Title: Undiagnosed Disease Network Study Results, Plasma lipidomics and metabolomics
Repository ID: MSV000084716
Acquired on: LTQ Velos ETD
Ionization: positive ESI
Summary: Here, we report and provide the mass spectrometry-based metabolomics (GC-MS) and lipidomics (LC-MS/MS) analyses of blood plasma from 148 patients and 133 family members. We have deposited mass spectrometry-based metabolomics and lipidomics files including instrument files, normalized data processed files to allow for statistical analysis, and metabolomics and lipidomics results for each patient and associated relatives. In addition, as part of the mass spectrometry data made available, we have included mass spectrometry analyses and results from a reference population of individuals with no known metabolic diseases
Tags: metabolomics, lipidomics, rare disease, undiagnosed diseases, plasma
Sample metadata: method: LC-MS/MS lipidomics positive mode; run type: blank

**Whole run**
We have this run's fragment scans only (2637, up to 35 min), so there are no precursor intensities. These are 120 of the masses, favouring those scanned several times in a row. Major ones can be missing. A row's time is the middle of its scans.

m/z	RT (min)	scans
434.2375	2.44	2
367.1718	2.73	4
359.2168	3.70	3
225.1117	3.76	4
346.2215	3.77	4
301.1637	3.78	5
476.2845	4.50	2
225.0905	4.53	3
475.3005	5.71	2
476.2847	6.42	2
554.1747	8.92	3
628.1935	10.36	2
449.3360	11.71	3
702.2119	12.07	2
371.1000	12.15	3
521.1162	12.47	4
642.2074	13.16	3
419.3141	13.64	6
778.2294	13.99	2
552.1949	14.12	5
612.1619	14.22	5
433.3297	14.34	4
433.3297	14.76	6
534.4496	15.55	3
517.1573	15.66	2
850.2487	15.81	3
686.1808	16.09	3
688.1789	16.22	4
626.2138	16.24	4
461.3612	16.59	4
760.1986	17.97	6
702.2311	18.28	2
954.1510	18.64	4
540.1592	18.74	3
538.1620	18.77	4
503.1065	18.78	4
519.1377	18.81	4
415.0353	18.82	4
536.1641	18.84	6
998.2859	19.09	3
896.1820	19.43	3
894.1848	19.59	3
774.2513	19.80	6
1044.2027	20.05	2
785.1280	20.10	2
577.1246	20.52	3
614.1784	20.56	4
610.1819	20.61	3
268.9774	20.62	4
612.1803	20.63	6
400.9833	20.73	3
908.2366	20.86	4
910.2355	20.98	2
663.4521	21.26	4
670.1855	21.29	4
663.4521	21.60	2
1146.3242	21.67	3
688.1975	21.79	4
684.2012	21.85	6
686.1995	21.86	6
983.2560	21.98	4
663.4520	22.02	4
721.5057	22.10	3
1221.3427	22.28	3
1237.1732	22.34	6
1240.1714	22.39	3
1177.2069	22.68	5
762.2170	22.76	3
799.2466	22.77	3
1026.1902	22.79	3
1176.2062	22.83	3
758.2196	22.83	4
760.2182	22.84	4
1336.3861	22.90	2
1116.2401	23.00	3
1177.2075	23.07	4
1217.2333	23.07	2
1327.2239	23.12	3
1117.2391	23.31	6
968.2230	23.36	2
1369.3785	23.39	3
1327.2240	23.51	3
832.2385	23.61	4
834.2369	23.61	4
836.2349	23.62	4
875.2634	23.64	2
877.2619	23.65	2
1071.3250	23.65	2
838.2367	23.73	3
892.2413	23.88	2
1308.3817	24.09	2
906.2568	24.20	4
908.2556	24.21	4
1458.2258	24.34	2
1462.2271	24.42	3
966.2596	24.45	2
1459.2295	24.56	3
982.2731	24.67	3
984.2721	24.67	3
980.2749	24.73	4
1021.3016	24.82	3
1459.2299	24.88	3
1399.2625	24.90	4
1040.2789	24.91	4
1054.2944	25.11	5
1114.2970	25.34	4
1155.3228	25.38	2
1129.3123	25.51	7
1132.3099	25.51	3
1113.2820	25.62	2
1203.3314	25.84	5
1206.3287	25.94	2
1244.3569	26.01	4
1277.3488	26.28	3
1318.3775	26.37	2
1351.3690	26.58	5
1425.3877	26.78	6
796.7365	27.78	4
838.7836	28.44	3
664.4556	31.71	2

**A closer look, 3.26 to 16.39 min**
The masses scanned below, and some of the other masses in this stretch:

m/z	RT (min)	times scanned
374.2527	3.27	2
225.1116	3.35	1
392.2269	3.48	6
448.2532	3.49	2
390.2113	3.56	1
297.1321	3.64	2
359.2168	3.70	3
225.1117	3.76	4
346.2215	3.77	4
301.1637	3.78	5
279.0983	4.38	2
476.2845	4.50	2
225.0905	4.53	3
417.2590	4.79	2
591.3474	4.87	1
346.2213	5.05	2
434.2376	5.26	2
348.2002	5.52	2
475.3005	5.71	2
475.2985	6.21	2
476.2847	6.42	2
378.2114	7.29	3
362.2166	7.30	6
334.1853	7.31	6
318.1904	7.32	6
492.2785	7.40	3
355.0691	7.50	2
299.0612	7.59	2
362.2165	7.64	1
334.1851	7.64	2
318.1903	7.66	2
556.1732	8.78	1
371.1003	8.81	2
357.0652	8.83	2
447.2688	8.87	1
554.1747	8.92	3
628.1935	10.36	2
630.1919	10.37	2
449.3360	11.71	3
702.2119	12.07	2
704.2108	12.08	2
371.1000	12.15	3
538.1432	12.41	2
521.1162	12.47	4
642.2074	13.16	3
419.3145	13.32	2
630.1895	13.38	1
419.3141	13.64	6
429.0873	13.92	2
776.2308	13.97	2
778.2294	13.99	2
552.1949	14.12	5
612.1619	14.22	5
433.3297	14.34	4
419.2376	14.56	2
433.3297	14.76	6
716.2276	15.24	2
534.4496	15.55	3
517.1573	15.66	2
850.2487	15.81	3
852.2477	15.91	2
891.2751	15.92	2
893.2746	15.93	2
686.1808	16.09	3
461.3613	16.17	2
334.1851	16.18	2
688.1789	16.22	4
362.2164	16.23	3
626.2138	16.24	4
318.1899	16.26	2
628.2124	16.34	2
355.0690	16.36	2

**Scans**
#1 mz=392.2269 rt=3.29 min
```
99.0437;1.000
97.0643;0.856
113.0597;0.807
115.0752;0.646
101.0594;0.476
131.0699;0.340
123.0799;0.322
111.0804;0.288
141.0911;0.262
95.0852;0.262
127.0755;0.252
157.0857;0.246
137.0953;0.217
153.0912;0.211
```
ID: Ion formula probably C18H34NO8+. (p = 0.64).
Assigned peaks: 95.0852: C7H11+; 97.0643: C6H9O+; 99.0437: C5H7O2+; 101.0594: C5H9O2+; 111.0804: C7H11O+; 113.0597: C6H9O2+; 115.0752: C6H11O2+; 123.0799: C8H11O+; 127.0755: C7H11O2+; 131.0699: C6H11O3+; 137.0953: C9H13O+; 141.0911: C8H13O2+; 153.0912: C9H13O2+; 157.0857: C8H13O3+

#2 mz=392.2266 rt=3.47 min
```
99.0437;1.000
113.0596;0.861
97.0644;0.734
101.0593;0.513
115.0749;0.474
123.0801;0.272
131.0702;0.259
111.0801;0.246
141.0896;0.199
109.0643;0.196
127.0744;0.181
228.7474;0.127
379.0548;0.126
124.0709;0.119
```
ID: Ion formula probably C18H34NO8+. (p = 0.64).
Assigned peaks: 97.0644: C6H9O+; 99.0437: C5H7O2+; 101.0593: C5H9O2+; 109.0643: C7H9O+; 111.0801: C7H11O+; 113.0596: C6H9O2+; 115.0749: C6H11O2+; 123.0801: C8H11O+; 127.0744: C7H11O2+; 131.0702: C6H11O3+

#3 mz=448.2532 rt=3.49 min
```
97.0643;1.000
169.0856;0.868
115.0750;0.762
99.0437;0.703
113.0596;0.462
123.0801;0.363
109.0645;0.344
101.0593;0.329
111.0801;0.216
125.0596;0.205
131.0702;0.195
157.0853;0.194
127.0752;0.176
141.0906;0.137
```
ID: Ion formula probably C21H38NO9+. (p = 0.59).
Assigned peaks: 97.0643: C6H9O+; 99.0437: C5H7O2+; 101.0593: C5H9O2+; 109.0645: C7H9O+; 111.0801: C7H11O+; 113.0596: C6H9O2+; 115.0750: C6H11O2+; 123.0801: C8H11O+; 125.0596: C7H9O2+; 127.0752: C7H11O2+; 131.0702: C6H11O3+; 141.0906: C8H13O2+; 157.0853: C8H13O3+; 169.0856: C9H13O3+

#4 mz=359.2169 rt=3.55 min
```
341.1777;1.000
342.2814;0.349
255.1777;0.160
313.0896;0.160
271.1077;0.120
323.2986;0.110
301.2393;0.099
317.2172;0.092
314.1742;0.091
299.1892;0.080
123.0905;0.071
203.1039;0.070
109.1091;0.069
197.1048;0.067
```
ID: Composition C17H31N2O6+; not identified further. This ion alone may not settle the call. Some main peaks are unassigned, so the spectrum may be mixed.

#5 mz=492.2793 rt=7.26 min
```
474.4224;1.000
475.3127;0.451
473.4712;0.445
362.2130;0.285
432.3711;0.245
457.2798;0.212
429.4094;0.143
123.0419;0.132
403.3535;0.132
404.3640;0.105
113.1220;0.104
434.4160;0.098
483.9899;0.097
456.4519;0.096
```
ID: Composition C23H42NO10+; not identified further. A better scan would help confirm this. Some main peaks are unassigned, so the spectrum may be mixed.

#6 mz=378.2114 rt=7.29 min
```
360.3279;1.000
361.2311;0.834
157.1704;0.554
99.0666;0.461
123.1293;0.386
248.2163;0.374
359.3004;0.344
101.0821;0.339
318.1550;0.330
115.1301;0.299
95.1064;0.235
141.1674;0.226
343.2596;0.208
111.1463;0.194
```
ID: Small ions: 101.0821 C3H9N4+, 99.0666 C3H7N4+.

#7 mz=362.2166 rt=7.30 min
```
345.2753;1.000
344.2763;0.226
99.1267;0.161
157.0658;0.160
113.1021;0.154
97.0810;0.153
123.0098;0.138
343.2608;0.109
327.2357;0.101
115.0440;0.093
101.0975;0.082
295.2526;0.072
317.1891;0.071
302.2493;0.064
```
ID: Composition C17H32NO7+; not identified further. A better scan would help confirm this. Some main peaks are unassigned, so the spectrum may be mixed.

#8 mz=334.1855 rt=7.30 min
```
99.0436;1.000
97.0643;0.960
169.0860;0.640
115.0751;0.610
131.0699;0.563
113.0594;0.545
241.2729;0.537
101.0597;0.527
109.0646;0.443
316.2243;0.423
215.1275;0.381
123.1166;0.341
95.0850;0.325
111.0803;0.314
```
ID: Ion C15H28NO7+, likely [M+NH4]+ of C15H24O7; structure open. A better scan would help confirm this. (p = 0.74).
Assigned peaks: 95.0850: C7H11+; 97.0643: C6H9O+; 99.0436: C5H7O2+; 101.0597: C5H9O2+; 109.0646: C7H9O+; 111.0803: C7H11O+; 113.0594: C6H9O2+; 115.0751: C6H11O2+; 123.1166: C9H15+; 131.0699: C6H11O3+; 169.0860: C9H13O3+; 215.1275: C11H19O4+

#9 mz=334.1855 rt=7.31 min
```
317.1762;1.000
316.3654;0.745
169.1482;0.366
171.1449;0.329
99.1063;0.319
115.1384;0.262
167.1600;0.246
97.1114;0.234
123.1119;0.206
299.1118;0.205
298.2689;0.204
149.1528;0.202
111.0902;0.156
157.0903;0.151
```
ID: Composition C15H28NO7+; not identified further. A better scan would help confirm this. Some main peaks are unassigned, so the spectrum may be mixed.

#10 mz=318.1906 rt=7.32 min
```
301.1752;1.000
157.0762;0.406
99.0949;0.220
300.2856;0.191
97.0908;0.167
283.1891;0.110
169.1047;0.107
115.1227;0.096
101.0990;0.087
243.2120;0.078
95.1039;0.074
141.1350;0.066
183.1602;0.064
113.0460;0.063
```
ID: Composition C15H28NO6+; not identified further. A better scan would help confirm this. Some main peaks are unassigned, so the spectrum may be mixed.

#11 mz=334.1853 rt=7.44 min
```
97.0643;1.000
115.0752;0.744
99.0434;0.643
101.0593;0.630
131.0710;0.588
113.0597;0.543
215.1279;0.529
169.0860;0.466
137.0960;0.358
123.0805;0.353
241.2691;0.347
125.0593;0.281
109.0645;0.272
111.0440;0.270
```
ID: Composition C15H28NO7+; not identified further. A better scan would help confirm this. (p = 0.92).
Assigned peaks: 97.0643: C6H9O+; 99.0434: C5H7O2+; 101.0593: C5H9O2+; 109.0645: C7H9O+; 111.0440: C6H7O2+; 113.0597: C6H9O2+; 115.0752: C6H11O2+; 123.0805: C8H11O+; 125.0593: C7H9O2+; 137.0960: C9H13O+; 169.0860: C9H13O3+; 215.1279: C11H19O4+

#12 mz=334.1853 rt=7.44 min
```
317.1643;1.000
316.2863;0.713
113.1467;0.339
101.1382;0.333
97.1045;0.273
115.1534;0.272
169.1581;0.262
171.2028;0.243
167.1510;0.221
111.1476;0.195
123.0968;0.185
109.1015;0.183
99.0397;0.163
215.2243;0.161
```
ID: Composition C15H28NO7+; not identified further. A better scan would help confirm this. Some main peaks are unassigned, so the spectrum may be mixed.

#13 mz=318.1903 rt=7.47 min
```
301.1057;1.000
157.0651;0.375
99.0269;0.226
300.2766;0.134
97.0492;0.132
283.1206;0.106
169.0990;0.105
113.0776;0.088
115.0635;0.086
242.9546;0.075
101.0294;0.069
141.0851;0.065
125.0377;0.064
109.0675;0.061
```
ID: Composition C15H28NO6+; not identified further. A better scan would help confirm this. Some main peaks are unassigned, so the spectrum may be mixed.

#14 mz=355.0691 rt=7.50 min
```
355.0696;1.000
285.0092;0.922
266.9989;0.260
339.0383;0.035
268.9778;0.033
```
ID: Reads as siloxane background ion. (p = 0.95)

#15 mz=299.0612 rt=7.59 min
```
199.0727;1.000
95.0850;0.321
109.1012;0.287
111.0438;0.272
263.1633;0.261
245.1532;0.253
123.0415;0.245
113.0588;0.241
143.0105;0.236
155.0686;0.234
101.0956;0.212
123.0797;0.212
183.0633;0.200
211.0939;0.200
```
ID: Small ions: 95.0850 C7H11+.

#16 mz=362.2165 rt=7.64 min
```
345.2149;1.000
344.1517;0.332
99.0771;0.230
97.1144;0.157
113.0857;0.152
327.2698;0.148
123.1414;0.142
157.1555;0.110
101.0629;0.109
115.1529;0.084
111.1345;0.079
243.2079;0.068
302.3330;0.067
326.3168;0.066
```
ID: Composition C17H32NO7+; not identified further. A better scan would help confirm this.

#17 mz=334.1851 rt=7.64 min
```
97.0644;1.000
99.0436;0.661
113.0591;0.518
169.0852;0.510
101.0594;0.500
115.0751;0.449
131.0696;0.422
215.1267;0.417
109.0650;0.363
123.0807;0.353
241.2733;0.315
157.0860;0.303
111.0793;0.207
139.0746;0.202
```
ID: Ion formula probably C15H28NO7+. A better scan would help confirm this. (p = 0.69).
Assigned peaks: 97.0644: C6H9O+; 99.0436: C5H7O2+; 101.0594: C5H9O2+; 109.0650: C7H9O+; 111.0793: C7H11O+; 113.0591: C6H9O2+; 115.0751: C6H11O2+; 123.0807: C8H11O+; 131.0696: C6H11O3+; 139.0746: C8H11O2+; 157.0860: C8H13O3+; 169.0852: C9H13O3+; 215.1267: C11H19O4+

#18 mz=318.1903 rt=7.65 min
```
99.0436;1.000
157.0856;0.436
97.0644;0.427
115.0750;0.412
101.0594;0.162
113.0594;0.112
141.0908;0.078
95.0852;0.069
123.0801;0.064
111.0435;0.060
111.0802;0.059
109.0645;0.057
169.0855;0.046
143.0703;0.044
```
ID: Ion C15H28NO6+, likely [M+NH4]+ of C15H24O6; structure open. (p = 0.88).
Possible structures for C15H24O6 [M+NH4]+ (probability): CC=COC1C(C2COC(C)(C)O2)OC2OC(C)(C)OC21: 0.11; other: 0.89
Assigned peaks: 95.0852: C7H11+; 97.0644: C6H9O+; 99.0436: C5H7O2+; 101.0594: C5H9O2+; 109.0645: C7H9O+; 111.0435: C6H7O2+; 111.0802: C7H11O+; 113.0594: C6H9O2+; 115.0750: C6H11O2+; 123.0801: C8H11O+; 141.0908: C8H13O2+; 143.0703: C7H11O3+; 157.0856: C8H13O3+; 169.0855: C9H13O3+

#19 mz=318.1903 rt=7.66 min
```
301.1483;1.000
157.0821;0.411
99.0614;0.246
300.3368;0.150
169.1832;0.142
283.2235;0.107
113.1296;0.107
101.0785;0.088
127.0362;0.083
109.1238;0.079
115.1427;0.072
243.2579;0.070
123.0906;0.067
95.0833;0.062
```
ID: Composition C15H28NO6+; not identified further. A better scan would help confirm this. Some main peaks are unassigned, so the spectrum may be mixed.

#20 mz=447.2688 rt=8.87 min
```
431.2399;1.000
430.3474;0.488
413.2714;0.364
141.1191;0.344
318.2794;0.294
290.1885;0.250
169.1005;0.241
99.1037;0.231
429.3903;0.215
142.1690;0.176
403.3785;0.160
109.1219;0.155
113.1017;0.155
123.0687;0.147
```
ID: Small ions: 169.1005 C13H13+.

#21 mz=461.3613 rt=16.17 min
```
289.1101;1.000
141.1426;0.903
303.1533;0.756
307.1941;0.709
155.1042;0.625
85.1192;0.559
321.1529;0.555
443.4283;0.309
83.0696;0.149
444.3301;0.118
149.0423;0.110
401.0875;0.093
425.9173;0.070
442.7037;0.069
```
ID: Composition C29H49O4+; not identified further. A better scan would help confirm this. Some main peaks are unassigned, so the spectrum may be mixed.

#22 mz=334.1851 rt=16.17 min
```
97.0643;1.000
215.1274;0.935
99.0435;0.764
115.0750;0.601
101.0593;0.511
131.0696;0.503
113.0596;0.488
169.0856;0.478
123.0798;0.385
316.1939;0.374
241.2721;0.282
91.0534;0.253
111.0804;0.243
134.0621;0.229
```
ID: Ion formula probably C15H28NO7+. The call may need more than this one scan. (p = 0.82).
Assigned peaks: 91.0534: C7H7+; 97.0643: C6H9O+; 99.0435: C5H7O2+; 101.0593: C5H9O2+; 111.0804: C7H11O+; 113.0596: C6H9O2+; 115.0750: C6H11O2+; 123.0798: C8H11O+; 131.0696: C6H11O3+; 169.0856: C9H13O3+; 215.1274: C11H19O4+

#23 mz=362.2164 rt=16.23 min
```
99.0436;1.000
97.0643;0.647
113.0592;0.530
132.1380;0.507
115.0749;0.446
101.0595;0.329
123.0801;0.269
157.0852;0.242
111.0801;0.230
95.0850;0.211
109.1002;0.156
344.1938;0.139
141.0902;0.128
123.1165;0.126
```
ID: Composition C17H32NO7+; not identified further. (p = 0.97).
Assigned peaks: 95.0850: C7H11+; 97.0643: C6H9O+; 99.0436: C5H7O2+; 101.0595: C5H9O2+; 109.1002: C8H13+; 111.0801: C7H11O+; 113.0592: C6H9O2+; 115.0749: C6H11O2+; 123.0801: C8H11O+; 123.1165: C9H15+; 141.0902: C8H13O2+; 157.0852: C8H13O3+

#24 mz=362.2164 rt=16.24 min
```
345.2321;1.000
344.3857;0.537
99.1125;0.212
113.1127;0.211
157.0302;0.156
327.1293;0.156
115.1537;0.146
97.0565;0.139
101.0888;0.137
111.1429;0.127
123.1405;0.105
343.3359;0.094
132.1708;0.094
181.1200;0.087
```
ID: Composition C17H32NO7+; not identified further. A better scan would help confirm this. Some main peaks are unassigned, so the spectrum may be mixed.

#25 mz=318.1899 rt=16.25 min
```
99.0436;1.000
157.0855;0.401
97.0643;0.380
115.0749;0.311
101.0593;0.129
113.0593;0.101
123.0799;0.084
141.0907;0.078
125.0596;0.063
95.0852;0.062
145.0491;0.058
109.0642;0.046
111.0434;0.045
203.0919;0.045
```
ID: Ion C15H28NO6+, likely [M+NH4]+ of C15H24O6; structure open. (p = 0.87).
Possible structures for C15H24O6 [M+NH4]+ (probability): CC=COC1C(C2COC(C)(C)O2)OC2OC(C)(C)OC21: 0.11; other: 0.89
Assigned peaks: 95.0852: C7H11+; 97.0643: C6H9O+; 99.0436: C5H7O2+; 101.0593: C5H9O2+; 109.0642: C7H9O+; 111.0434: C6H7O2+; 113.0593: C6H9O2+; 115.0749: C6H11O2+; 123.0799: C8H11O+; 125.0596: C7H9O2+; 141.0907: C8H13O2+; 145.0491: C6H9O4+; 157.0855: C8H13O3+; 203.0919: C9H15O5+

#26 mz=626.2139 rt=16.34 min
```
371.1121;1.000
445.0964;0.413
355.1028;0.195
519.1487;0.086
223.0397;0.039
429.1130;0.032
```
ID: Reads as siloxane background ion. A better scan would help confirm this. (p = 0.93)

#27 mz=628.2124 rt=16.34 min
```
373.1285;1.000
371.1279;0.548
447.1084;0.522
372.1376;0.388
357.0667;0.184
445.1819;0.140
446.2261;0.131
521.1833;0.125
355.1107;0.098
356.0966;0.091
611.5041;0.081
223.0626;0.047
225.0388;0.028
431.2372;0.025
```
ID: Reads as siloxane background ion. A better scan would help confirm this. (p = 0.93)

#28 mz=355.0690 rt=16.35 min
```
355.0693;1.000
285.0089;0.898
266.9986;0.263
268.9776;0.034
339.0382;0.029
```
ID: Reads as siloxane background ion. (p = 0.95)

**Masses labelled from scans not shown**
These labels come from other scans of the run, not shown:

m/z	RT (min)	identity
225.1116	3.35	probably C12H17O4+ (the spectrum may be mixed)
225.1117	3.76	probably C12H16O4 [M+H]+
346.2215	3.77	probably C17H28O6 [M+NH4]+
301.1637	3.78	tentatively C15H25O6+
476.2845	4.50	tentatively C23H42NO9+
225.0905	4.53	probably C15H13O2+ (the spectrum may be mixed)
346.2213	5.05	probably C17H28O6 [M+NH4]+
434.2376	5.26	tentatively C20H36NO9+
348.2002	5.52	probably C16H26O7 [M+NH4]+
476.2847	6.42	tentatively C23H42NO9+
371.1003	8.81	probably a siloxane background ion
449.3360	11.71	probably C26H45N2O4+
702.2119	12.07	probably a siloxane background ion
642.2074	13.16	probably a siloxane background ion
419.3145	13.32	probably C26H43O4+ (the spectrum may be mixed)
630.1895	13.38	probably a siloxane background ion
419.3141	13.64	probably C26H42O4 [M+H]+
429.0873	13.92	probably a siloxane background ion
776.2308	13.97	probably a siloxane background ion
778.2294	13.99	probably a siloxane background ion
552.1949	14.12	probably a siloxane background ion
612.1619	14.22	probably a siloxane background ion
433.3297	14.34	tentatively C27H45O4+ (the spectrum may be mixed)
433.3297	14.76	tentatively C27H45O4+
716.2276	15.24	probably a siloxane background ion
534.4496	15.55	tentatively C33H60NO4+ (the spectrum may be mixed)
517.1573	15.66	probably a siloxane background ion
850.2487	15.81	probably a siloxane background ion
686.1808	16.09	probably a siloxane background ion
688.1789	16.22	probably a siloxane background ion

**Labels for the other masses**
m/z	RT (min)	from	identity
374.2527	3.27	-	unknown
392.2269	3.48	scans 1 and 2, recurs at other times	tentatively C18H34NO8+ (perhaps background, or a peak's tail)
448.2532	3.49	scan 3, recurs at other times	tentatively C21H38NO9+ (perhaps background, or a peak's tail)
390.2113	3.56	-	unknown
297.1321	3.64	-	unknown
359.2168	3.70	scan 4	probably C17H31N2O6+ (the spectrum may be mixed)
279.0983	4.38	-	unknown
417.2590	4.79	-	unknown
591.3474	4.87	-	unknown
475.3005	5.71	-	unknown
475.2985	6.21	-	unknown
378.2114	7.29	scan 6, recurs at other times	unknown (perhaps background, or a peak's tail)
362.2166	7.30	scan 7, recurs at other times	probably C17H32NO7+ (the spectrum may be mixed) (perhaps background, or a peak's tail)
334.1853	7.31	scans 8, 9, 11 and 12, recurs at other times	probably C15H24O7 [M+NH4]+ (perhaps background, or a peak's tail)
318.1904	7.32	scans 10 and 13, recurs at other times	probably C15H28NO6+ (the spectrum may be mixed) (perhaps background, or a peak's tail)
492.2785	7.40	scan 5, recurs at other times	probably C23H42NO10+ (the spectrum may be mixed) (perhaps background, or a peak's tail)
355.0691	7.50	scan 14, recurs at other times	probably a siloxane background ion (perhaps background, or a peak's tail)
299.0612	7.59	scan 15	unknown
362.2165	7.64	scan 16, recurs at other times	probably C17H32NO7+ (perhaps background, or a peak's tail)
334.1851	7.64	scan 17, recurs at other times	tentatively C15H28NO7+ (perhaps background, or a peak's tail)
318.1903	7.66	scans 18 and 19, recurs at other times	probably C15H24O6 [M+NH4]+ (perhaps background, or a peak's tail)
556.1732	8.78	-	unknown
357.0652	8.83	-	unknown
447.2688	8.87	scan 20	unknown
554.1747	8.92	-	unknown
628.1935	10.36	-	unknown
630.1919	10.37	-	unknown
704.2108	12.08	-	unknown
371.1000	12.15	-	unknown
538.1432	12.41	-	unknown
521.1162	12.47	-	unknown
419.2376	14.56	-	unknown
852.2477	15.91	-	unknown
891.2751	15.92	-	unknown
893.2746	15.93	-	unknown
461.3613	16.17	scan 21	probably C29H49O4+ (the spectrum may be mixed)
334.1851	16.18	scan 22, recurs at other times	tentatively C15H28NO7+ (perhaps background, or a peak's tail)
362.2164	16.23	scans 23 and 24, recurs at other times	C17H32NO7+ (perhaps background, or a peak's tail)
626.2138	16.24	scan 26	probably a siloxane background ion
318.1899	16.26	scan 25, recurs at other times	probably C15H24O6 [M+NH4]+ (perhaps background, or a peak's tail)
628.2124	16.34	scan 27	probably a siloxane background ion
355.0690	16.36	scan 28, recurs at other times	probably a siloxane background ion (perhaps background, or a peak's tail)